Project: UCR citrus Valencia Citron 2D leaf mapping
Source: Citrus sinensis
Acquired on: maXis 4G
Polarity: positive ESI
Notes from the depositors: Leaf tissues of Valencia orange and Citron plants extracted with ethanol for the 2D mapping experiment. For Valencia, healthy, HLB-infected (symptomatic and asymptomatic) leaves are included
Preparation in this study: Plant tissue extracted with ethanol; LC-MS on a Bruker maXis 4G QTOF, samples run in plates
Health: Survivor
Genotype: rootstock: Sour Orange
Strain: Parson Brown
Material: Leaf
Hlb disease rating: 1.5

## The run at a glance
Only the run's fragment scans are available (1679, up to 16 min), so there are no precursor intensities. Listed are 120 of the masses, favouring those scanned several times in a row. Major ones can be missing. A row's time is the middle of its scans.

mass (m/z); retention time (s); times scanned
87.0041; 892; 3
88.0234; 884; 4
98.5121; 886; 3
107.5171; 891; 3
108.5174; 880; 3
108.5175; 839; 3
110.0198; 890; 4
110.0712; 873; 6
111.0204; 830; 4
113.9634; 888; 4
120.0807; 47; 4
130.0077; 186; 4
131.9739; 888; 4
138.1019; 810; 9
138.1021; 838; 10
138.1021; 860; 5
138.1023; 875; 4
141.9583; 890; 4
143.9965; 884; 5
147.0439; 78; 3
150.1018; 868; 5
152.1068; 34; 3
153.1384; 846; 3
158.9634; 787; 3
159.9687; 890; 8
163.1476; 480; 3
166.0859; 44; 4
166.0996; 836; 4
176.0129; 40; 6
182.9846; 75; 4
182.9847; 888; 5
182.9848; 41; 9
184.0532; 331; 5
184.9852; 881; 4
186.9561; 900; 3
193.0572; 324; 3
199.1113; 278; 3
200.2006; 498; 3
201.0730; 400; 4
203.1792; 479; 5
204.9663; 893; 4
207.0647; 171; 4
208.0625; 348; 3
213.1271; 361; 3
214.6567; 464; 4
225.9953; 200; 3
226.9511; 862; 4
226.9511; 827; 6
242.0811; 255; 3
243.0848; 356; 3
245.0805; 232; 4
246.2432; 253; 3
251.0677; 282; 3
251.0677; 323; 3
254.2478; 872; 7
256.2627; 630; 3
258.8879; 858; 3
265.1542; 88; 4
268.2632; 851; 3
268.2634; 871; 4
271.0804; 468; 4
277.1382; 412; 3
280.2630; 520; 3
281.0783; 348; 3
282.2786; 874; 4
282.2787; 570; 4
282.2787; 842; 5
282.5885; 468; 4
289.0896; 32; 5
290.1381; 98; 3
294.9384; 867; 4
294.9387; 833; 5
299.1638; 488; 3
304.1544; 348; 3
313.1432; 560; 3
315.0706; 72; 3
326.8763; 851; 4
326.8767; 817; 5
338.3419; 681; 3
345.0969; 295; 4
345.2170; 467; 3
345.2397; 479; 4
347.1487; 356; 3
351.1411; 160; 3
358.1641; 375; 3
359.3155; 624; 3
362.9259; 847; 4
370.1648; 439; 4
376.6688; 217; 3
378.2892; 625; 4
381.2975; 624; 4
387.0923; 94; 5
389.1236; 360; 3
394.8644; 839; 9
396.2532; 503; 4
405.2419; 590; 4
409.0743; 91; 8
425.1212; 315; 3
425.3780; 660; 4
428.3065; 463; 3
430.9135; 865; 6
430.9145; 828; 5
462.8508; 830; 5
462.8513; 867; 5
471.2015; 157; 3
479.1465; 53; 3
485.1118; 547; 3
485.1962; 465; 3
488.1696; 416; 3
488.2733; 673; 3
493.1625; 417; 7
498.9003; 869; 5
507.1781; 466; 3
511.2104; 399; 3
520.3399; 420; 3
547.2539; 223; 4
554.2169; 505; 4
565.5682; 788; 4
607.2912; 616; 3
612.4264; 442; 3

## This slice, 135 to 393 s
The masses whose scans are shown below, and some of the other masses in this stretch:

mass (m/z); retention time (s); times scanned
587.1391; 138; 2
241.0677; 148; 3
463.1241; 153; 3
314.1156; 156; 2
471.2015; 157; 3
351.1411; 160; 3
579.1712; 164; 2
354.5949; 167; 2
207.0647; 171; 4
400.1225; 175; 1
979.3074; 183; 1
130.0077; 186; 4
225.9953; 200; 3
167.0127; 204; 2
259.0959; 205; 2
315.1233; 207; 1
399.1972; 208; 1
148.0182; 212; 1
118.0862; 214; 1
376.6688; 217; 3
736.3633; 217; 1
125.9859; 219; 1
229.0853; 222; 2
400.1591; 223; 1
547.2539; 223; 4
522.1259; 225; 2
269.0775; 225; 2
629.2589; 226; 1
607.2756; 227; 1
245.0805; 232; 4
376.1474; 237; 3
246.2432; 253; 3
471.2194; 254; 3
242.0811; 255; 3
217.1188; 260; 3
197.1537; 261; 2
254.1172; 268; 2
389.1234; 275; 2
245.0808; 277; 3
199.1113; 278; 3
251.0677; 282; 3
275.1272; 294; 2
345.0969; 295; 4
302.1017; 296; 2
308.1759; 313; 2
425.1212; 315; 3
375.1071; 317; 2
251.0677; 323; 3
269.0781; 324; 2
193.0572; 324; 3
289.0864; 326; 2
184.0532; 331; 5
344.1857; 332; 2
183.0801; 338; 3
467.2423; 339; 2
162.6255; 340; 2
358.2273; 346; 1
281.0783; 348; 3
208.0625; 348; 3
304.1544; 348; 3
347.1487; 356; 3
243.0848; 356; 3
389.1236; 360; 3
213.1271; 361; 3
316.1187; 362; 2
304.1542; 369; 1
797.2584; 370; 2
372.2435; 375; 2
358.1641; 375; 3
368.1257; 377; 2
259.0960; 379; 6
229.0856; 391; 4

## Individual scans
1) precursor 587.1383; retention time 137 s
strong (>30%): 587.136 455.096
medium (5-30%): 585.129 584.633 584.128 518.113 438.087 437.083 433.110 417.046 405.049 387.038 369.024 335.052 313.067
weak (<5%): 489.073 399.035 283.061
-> Ion C26H28NaO14+, likely [M+Na]+ of C26H28O14; structure open. (p = 0.98).
Peak assignments:
- m/z 283.061 C16H11O5+
- m/z 313.067 C15H14NaO6+
- m/z 335.052 C17H12NaO6+
- m/z 399.035 C19H11O10+
- m/z 417.046 C19H13O11+
- m/z 433.110 C19H22NaO10+
- m/z 437.083 C21H18NaO9+

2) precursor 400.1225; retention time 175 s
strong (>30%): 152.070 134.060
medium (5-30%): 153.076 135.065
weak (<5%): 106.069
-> Ion C17H22NO10+, likely [M+H]+ of C17H21NO10; structure open. (p = 0.97).
Ranked candidates for C17H21NO10 [M+H]+:
- 0.14 CNc1ccccc1C(=O)OC1OC(COC(=O)CC(=O)O)C(O)C(O)C1O (in silico)
- 0.86 none of these
Peak assignments:
- m/z 134.060 C8H8NO+
- m/z 152.070 C8H10NO2+

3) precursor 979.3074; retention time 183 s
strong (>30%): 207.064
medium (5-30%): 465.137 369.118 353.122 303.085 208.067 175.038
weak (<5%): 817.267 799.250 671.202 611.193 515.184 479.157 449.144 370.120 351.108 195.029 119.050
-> Ion C45H55O24+, likely [M+H]+ of C45H54O24; structure open. (p = 0.96).
Peak assignments:
- m/z 207.064 C11H11O4+
- m/z 303.085 C16H15O6+
- m/z 353.122 C17H21O8+
- m/z 369.118 C17H21O9+
- m/z 465.137 C22H25O11+
- m/z 515.184 C34H27O5+
- m/z 799.250 C32H47O23+
- m/z 817.267 C43H45O16+

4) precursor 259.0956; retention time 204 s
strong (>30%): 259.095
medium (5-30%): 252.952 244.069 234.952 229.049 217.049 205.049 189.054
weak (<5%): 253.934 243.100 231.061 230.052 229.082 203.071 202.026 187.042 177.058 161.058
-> Ion formula probably C15H15O4+.

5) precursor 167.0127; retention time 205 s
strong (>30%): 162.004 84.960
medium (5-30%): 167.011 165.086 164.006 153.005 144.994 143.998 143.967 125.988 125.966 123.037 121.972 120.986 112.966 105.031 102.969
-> Likely inorganic or metal-containing ion. (p = 0.80)

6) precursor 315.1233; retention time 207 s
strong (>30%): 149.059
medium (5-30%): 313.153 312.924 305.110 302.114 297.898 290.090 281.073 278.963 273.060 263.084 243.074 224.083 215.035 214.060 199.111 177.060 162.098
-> Ion formula probably C18H19O5+. (p = 0.59).
Peak assignments:
- m/z 149.059 C9H9O2+
- m/z 199.111 C14H15O+

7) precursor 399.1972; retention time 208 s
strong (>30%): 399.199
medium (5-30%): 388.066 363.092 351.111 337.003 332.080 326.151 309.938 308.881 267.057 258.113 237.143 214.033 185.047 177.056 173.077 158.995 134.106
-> Ion formula probably C18H32NaO8+. A better scan would help confirm this.

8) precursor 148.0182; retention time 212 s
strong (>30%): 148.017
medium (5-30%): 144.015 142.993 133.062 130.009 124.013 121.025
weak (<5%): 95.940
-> Ion formula probably C11H2N+. May be an in-source fragment.

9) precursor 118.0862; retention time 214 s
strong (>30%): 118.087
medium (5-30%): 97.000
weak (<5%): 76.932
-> Composition C5H12NO2+; not identified further. A better scan would help confirm this.

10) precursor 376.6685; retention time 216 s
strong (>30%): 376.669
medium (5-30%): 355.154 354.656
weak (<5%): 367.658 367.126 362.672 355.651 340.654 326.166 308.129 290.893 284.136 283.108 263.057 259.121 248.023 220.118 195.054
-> Likely inorganic or metal-containing ion. A better scan would help confirm this. (p = 0.76)

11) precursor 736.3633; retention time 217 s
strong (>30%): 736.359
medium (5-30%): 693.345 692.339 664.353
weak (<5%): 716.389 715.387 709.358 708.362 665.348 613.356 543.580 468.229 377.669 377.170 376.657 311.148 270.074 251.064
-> Ion formula probably C35H51N7NaO9+.

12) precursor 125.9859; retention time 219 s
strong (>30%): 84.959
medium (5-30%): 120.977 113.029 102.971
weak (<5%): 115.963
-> Likely calcium adduct ion: CaC3H4NO2+. (p = 0.65)

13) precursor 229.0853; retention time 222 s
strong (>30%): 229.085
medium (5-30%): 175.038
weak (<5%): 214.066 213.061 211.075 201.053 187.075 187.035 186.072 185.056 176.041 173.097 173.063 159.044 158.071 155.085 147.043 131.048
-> Ion C14H13O3+, likely [M+H]+ of C14H12O3; structure open. A better scan would help confirm this. (p = 0.80).
Ranked candidates for C14H12O3 [M+H]+:
- 0.08 Seselin, CC1(C)C=Cc2c(ccc3ccc(=O)oc23)O1
- 0.07 angenomalin, C=C(C)C1Cc2c(ccc3ccc(=O)oc23)O1
- 0.85 none of these
Peak assignments:
- m/z 147.043 C9H7O2+
- m/z 155.085 C12H11+
- m/z 159.044 C10H7O2+
- m/z 173.097 C12H13O+
- m/z 175.038 C10H7O3+
- m/z 187.075 C12H11O2+
- m/z 201.053 C12H9O3+
- m/z 211.075 C14H11O2+
- m/z 229.085 C14H13O3+ (precursor)

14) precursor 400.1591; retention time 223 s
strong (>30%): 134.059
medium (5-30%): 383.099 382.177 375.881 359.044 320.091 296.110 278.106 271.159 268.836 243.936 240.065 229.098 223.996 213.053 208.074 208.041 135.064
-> Ion formula probably C18H26NO9+. A better scan would help confirm this. (p = 0.79).
Peak assignments:
- m/z 134.059 C8H8NO+
- m/z 213.053 C13H9O3+

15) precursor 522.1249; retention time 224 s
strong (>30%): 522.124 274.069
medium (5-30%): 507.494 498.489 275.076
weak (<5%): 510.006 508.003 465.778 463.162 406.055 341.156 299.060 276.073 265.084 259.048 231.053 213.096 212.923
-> Candidate ion formulas, none certain: C15H30N3O13P2+ 0.54; C18H29NNaO13S+ 0.28. Assuming C15H30N3O13P2+: assigned ions: 275.076 C11H15O8+, 274.069 C7H17NO8P+. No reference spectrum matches.

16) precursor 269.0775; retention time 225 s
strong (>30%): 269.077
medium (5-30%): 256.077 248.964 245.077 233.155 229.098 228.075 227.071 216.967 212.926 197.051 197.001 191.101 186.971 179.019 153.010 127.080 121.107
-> Ion formula probably C14H14NaO4+. A better scan would help confirm this.

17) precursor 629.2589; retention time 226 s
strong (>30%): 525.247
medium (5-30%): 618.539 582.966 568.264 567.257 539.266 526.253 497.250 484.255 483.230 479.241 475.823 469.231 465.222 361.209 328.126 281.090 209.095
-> Ion formula probably C31H42NaO12+. A better scan would help confirm this. (p = 0.72).
Peak assignments:
- m/z 209.095 C15H13O+
- m/z 497.250 C27H38NaO7+
- m/z 525.247 C30H37O8+
- m/z 567.257 C30H40NaO9+

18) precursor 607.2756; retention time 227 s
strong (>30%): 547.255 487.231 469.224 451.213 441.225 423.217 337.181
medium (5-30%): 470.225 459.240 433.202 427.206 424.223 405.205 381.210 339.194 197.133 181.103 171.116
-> Ion formula probably C31H43O12+. A better scan would help confirm this.

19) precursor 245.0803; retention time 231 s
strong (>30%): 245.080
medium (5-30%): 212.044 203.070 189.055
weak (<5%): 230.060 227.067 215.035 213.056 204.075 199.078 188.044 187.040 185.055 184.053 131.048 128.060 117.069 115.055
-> Composition C14H13O4+; not identified further. A better scan would help confirm this. (p = 0.96).
Ranked candidates for C14H12O4 [M+H]+:
- 0.34 Suberenone, COc1cc2oc(=O)ccc2cc1C=CC(C)=O
- 0.18 7-methoxy-8-[(E)-3-oxobut-1-enyl]chromen-2-one, COc1ccc2ccc(=O)oc2c1C=CC(C)=O
- 0.03 2-[(E)-3-oxobut-1-enyl]-4H-chromene-5-carboxylic acid, CC(=O)C=CC1=CCc2c(cccc2C(=O)O)O1
- 0.45 none of these
Peak assignments:
- m/z 117.069 C9H9+
- m/z 189.055 C11H9O3+
- m/z 203.070 C12H11O3+
- m/z 245.080 C14H13O4+ (precursor)

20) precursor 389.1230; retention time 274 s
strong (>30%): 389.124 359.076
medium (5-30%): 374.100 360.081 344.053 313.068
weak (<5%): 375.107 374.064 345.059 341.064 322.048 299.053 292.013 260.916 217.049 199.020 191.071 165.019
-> Ion C20H21O8+, likely [M+H]+ of C20H20O8; structure open. (p = 0.90).
Peak assignments:
- m/z 191.071 C11H11O3+
- m/z 217.049 C12H9O4+
- m/z 341.064 C18H13O7+
- m/z 345.059 C17H13O8+
- m/z 359.076 C18H15O8+
- m/z 374.100 C19H18O8+•
- m/z 375.107 C19H19O8+
- m/z 389.124 C20H21O8+ (precursor)

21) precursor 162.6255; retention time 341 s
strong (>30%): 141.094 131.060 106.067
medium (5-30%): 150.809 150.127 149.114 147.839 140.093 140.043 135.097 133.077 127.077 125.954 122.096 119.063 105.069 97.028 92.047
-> Formula: undetermined. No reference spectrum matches.

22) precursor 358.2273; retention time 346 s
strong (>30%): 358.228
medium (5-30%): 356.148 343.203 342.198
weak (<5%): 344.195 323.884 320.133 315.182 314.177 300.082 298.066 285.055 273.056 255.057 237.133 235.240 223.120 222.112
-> Ion formula probably C24H28N3+.

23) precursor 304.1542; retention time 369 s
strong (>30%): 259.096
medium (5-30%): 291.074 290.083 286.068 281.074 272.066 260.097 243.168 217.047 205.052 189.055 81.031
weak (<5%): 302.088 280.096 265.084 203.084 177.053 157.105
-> Composition C17H22NO4+; not identified further. (p = 0.91).
Peak assignments:
- m/z 189.055 C11H9O3+
- m/z 259.096 C15H15O4+

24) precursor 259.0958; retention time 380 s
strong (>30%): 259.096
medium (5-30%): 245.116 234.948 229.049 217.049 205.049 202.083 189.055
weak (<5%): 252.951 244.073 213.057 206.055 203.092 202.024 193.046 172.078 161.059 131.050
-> Composition C15H15O4+; not identified further. (p = 0.95).
Ranked candidates for C15H14O4 [M+H]+:
- 0.32 Ptaeroxylin, CC1=CCc2c(cc3oc(C)cc(=O)c3c2O)OC1
- 0.68 none of these
Peak assignments:
- m/z 131.050 C9H7O+
- m/z 161.059 C10H9O2+
- m/z 189.055 C11H9O3+
- m/z 205.049 C11H9O4+
- m/z 217.049 C12H9O4+
- m/z 229.049 C13H9O4+
- m/z 244.073 C14H12O4+•
- m/z 259.096 C15H15O4+ (precursor)

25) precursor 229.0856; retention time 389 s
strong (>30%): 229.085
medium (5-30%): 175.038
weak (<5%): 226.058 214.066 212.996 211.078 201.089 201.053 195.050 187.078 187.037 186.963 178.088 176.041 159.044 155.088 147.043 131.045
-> Composition C14H13O3+; not identified further. (p = 1.00).
Ranked candidates for C14H12O3 [M+H]+:
- 0.08 2-prop-1-en-2-yl-2,3-dihydrofuro[2,3-g]chromen-6-one, C=C(C)C1Cc2cc3oc(=O)ccc3cc2O1
- 0.05 angenomalin, C=C(C)C1Cc2c(ccc3ccc(=O)oc23)O1
- 0.87 none of these
Peak assignments:
- m/z 147.043 C9H7O2+
- m/z 159.044 C10H7O2+
- m/z 175.038 C10H7O3+
- m/z 201.053 C12H9O3+
- m/z 229.085 C14H13O3+ (precursor)

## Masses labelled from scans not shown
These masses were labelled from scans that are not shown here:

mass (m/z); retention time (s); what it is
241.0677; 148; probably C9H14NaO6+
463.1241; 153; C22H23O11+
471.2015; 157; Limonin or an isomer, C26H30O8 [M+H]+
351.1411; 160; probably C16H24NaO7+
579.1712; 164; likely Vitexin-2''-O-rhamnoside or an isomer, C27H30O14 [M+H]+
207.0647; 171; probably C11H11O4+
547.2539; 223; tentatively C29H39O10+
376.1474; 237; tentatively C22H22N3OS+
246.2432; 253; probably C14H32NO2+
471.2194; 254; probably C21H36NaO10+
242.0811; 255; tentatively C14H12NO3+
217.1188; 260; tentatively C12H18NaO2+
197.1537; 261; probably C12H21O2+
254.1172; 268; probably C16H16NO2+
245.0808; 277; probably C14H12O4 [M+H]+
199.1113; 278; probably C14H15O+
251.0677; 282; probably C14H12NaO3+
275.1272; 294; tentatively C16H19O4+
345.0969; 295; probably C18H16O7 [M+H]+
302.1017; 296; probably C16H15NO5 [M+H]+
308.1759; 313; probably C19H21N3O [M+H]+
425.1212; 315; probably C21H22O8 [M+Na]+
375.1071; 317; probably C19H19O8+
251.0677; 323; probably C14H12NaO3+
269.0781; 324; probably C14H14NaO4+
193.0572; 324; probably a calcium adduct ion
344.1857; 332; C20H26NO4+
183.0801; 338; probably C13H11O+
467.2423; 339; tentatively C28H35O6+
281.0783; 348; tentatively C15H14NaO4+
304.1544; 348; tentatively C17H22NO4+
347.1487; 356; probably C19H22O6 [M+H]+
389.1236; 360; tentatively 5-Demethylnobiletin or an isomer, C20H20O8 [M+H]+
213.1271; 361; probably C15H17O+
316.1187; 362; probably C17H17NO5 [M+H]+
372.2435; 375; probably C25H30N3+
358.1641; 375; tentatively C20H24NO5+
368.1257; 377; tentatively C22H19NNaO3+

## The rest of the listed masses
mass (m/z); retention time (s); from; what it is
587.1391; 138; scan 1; probably C26H28O14 [M+Na]+
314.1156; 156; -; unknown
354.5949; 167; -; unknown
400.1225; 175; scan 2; probably C17H21NO10 [M+H]+
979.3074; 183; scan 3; probably C45H54O24 [M+H]+
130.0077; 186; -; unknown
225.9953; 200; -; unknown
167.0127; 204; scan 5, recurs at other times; probably an inorganic or metal-containing ion (perhaps background, or a peak's tail)
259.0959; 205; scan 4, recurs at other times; tentatively C15H15O4+ (perhaps background, or a peak's tail)
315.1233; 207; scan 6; tentatively C18H19O5+
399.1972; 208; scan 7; tentatively C18H32NaO8+
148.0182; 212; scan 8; tentatively C11H2N+
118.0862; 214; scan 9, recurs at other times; probably C5H12NO2+ (perhaps background, or a peak's tail)
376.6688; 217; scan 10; probably an inorganic or metal-containing ion
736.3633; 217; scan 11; tentatively C35H51N7NaO9+
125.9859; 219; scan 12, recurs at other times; probably a calcium adduct ion (perhaps background, or a peak's tail)
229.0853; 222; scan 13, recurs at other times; probably C14H12O3 [M+H]+ (perhaps background, or a peak's tail)
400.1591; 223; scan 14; tentatively C18H26NO9+
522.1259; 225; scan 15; unknown
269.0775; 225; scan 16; tentatively C14H14NaO4+
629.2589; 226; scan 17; tentatively C31H42NaO12+
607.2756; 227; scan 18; tentatively C31H43O12+
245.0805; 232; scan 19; probably C14H13O4+
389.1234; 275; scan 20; probably C20H20O8 [M+H]+
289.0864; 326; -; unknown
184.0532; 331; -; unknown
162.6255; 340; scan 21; unknown
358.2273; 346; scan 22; tentatively C24H28N3+
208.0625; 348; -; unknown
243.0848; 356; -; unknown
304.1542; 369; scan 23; C17H22NO4+
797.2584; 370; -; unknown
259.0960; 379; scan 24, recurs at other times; C15H15O4+ (perhaps background, or a peak's tail)
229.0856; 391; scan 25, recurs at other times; C14H13O3+ (perhaps background, or a peak's tail)